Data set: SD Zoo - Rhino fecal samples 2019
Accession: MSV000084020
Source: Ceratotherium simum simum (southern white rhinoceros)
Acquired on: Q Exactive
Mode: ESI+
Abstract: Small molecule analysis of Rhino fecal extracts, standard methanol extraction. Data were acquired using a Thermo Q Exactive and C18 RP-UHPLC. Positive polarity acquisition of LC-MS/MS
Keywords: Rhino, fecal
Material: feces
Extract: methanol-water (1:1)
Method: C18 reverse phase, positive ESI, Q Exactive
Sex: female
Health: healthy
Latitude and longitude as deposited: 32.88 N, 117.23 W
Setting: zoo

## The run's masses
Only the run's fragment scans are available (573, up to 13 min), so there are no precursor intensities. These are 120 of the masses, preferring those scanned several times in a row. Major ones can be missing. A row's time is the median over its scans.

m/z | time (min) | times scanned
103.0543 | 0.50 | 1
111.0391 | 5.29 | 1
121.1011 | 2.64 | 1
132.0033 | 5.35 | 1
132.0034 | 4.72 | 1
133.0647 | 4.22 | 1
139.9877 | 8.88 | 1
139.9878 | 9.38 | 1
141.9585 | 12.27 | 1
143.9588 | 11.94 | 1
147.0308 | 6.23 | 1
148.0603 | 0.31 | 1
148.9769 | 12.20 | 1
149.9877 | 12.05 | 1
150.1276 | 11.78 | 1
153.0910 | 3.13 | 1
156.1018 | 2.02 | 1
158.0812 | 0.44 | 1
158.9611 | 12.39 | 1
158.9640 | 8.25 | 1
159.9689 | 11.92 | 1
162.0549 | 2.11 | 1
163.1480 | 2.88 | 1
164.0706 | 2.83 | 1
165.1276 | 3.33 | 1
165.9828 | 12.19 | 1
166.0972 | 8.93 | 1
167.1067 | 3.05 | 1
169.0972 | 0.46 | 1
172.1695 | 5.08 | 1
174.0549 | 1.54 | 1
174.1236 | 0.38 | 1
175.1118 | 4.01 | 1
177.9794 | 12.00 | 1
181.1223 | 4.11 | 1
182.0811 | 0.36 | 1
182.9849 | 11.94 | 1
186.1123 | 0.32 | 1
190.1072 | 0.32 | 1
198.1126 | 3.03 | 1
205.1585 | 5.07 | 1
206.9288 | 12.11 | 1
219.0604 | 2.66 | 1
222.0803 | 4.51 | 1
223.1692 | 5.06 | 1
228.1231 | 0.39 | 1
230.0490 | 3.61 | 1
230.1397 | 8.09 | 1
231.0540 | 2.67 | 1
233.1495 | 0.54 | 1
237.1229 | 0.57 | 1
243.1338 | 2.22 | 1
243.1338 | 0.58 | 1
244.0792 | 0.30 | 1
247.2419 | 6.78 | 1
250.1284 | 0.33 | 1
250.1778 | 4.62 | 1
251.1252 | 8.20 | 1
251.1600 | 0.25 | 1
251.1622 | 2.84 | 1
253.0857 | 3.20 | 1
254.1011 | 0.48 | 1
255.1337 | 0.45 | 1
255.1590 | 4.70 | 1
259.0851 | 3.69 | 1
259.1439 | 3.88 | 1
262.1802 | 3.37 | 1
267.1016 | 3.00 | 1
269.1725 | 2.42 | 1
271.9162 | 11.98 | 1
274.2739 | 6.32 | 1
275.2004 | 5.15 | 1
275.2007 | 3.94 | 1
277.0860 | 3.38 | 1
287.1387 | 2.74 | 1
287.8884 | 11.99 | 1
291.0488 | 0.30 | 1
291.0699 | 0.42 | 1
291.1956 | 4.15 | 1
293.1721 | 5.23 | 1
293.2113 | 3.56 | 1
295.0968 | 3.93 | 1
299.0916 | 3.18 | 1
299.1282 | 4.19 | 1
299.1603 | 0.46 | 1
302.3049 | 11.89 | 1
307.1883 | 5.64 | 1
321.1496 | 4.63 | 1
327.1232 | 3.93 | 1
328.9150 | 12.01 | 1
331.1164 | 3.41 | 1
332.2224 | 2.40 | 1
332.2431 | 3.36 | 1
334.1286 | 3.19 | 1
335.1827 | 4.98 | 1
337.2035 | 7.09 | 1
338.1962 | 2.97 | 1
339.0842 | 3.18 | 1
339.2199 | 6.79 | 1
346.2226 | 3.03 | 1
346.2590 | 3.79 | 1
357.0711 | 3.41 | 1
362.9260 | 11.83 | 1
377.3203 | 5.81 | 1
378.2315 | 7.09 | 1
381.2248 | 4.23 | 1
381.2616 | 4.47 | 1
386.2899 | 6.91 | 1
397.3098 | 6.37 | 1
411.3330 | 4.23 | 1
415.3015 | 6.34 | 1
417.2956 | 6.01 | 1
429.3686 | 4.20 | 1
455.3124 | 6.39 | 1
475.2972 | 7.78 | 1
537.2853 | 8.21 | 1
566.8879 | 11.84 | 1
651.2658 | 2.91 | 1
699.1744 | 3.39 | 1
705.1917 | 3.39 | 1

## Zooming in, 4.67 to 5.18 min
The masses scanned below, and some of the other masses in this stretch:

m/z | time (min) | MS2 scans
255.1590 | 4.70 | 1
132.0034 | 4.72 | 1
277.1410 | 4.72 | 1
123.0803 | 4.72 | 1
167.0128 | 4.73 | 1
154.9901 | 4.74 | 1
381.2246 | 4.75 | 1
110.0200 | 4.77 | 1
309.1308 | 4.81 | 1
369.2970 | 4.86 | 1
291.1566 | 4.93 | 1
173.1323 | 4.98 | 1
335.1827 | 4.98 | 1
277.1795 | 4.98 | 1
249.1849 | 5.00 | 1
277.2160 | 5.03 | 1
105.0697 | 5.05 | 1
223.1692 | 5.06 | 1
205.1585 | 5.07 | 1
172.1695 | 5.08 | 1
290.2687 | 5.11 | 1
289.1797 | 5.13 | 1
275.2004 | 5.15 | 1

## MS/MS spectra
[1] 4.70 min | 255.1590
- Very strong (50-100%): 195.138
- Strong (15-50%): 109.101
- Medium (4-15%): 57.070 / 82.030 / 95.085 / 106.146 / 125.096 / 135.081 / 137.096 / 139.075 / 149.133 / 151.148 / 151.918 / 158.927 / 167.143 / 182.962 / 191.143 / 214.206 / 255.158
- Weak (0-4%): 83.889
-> Likely formula C14H22O4 ([M+H]+, ion C14H23O4+). Estimated probability 0.89.
Peak assignments: m/z 57.070 C4H9+ | m/z 95.085 C7H11+ | m/z 109.101 C8H13+ | m/z 125.096 C8H13O+ | m/z 135.081 C9H11O+ | m/z 137.096 C9H13O+ | m/z 139.075 C8H11O2+ | m/z 149.133 C11H17+ | m/z 151.148 C11H19+ | m/z 167.143 C11H19O+ loss of C3H4O3 | m/z 191.143 C13H19O+ loss of CH2O2 + H2O | m/z 195.138 C12H19O2+ loss of C2H4O2 | m/z 255.158 C14H23O4+ (precursor)

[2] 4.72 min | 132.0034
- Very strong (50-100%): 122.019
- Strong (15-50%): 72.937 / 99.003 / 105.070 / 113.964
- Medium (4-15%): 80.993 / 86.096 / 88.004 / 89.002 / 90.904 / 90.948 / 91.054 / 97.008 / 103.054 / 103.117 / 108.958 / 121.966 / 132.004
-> Not annotated.

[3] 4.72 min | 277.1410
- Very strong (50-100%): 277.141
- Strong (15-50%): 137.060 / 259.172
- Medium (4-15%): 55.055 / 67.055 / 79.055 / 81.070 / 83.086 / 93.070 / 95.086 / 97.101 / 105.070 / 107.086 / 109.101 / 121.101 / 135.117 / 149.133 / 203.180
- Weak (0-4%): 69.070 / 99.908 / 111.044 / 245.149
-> Comes out with scan 1, and together they fit one molecule, C14H22O4, as [M+H]+ there and [M+Na]+ here. That would make the ion C14H22NaO4+.
Peak assignments: m/z 55.055 C4H7+ | m/z 67.055 C5H7+ | m/z 69.070 C5H9+ | m/z 79.055 C6H7+ | m/z 81.070 C6H9+ | m/z 83.086 C6H11+ | m/z 93.070 C7H9+ | m/z 95.086 C7H11+ | m/z 97.101 C7H13+ | m/z 105.070 C8H9+ | m/z 107.086 C8H11+ | m/z 109.101 C8H13+ | m/z 111.044 C6H7O2+ | m/z 121.101 C9H13+ | m/z 135.117 C10H15+ | m/z 137.060 C8H9O2+ | m/z 149.133 C11H17+ | m/z 277.141 C14H22NaO4+ (precursor)

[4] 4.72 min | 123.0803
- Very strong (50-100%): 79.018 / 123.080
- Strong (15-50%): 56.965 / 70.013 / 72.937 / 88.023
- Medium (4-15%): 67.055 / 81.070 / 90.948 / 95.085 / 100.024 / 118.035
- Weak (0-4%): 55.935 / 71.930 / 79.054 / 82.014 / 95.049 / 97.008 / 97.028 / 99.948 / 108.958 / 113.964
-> Likely formula C8H10O ([M+H]+, ion C8H11O+).

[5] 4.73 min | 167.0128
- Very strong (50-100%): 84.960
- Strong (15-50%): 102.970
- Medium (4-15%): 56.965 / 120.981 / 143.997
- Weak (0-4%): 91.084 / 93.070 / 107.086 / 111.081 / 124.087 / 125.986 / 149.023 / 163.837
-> Reads as inorganic or metal-containing ion. Estimated probability 0.80.

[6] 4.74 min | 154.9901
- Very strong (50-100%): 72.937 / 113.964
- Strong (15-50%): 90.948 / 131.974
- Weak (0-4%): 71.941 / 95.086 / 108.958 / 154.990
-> Reads as inorganic or metal-containing ion. Estimated probability 0.80.

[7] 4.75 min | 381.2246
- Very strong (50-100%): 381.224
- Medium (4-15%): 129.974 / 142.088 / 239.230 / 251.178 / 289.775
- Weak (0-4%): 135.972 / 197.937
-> Ion formula probably C19H34NaO6+. A better scan would help confirm this.

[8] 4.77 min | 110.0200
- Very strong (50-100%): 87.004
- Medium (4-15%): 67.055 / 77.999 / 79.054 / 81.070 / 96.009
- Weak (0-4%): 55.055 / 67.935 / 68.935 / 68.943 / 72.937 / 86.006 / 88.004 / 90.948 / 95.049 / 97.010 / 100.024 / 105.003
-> Unassigned.

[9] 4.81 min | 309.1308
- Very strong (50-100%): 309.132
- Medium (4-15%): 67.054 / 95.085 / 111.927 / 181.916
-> Ion formula probably C14H22NaO6+. A better scan would help confirm this. Estimated probability 0.80.
Peak assignments: m/z 67.054 C5H7+ | m/z 95.085 C7H11+ | m/z 309.132 C14H22NaO6+ (precursor)

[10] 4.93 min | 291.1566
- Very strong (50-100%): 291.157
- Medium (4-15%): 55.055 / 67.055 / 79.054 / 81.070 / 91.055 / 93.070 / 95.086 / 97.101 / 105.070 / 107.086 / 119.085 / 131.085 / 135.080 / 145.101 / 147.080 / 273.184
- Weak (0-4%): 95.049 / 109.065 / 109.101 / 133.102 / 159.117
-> Likely formula C15H24O4 ([M+Na]+, ion C15H24NaO4+). Estimated probability 0.75.
Peak assignments: m/z 55.055 C4H7+ | m/z 67.055 C5H7+ | m/z 79.054 C6H7+ | m/z 81.070 C6H9+ | m/z 91.055 C7H7+ | m/z 93.070 C7H9+ | m/z 95.049 C6H7O+ | m/z 95.086 C7H11+ | m/z 97.101 C7H13+ | m/z 105.070 C8H9+ | m/z 107.086 C8H11+ | m/z 109.065 C7H9O+ | m/z 109.101 C8H13+ | m/z 119.085 C9H11+ | m/z 131.085 C10H11+ | m/z 133.102 C10H13+ | m/z 135.080 C9H11O+ | m/z 145.101 C11H13+ | m/z 147.080 C10H11O+ | m/z 159.117 C12H15+ | m/z 291.157 C15H24NaO4+ (precursor)

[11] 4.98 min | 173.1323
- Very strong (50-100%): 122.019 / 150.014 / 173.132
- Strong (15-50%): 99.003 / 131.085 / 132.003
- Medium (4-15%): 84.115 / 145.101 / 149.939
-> Composition C13H17+; not identified further. A better scan would help confirm this. Some main peaks are unassigned, so the spectrum may be mixed.

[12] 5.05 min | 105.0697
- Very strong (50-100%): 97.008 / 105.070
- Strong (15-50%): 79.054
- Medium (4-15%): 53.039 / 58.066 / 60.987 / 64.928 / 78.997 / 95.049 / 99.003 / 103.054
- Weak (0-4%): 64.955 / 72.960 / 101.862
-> Composition C8H9+; not identified further.

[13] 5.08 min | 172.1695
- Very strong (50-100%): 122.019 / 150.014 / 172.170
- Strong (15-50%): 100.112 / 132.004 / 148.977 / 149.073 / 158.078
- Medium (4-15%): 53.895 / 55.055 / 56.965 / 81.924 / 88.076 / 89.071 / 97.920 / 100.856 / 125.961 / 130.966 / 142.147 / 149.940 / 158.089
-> Likely formula C10H21NO ([M+H]+, ion C10H22NO+). Some main peaks are unassigned, so the spectrum may be mixed.

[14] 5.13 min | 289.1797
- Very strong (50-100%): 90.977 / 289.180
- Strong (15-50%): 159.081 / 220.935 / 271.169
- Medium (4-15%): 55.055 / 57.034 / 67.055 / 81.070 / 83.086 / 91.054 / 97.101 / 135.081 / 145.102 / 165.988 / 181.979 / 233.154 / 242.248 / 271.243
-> Composition C18H25O3+; not identified further. A better scan would help confirm this.

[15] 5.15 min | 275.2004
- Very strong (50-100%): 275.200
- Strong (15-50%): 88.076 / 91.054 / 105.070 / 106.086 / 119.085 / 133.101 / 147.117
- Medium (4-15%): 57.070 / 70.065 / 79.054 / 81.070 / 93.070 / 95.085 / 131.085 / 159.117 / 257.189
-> Precursor loses H2O to 257.189. By mass alone: 159.117 C12H15+, 147.117 C11H15+, 133.101 C10H13+, 119.085 C9H11+, 105.070 C8H9+, 95.085 C7H11+, 93.070 C7H9+, 91.054 C7H7+, 81.070 C6H9+, 79.054 C6H7+, 70.065 C4H8N+, 57.070 C4H9+. Often a marker: 91.054 (benzyl or tropylium), 70.065 (proline immonium); isomers are possible.

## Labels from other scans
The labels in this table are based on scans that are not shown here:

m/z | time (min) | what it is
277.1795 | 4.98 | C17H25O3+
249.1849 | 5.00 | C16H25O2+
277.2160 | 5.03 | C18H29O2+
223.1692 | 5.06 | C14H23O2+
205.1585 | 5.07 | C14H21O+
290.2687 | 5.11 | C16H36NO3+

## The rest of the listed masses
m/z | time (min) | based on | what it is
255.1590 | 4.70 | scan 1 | probably C14H22O4 [M+H]+
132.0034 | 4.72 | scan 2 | unknown
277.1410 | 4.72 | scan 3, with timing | probably [M+Na]+ of the molecule that gives 255.1590 (C14H22O4)
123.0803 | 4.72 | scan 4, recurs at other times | probably C8H10O [M+H]+ (perhaps background, or a peak's tail)
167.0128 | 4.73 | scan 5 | probably an inorganic or metal-containing ion
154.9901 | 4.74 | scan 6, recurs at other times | probably an inorganic or metal-containing ion (perhaps background, or a peak's tail)
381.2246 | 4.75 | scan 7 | tentatively C19H34NaO6+
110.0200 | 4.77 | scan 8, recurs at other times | unknown (perhaps background, or a peak's tail)
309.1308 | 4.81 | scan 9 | tentatively C14H22NaO6+
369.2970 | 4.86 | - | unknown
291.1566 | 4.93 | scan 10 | probably C15H24O4 [M+Na]+
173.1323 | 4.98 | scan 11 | probably C13H17+ (the spectrum may be mixed)
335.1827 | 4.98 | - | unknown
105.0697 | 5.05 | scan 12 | probably C8H9+
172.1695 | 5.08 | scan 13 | probably C10H21NO [M+H]+ (the spectrum may be mixed)
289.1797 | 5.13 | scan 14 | probably C18H25O3+
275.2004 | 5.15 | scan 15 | unknown

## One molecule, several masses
- At 4.70 min, 2 masses probably come from one molecule, C14H22O4: 255.1590 [M+H]+ and 277.1410 [M+Na]+.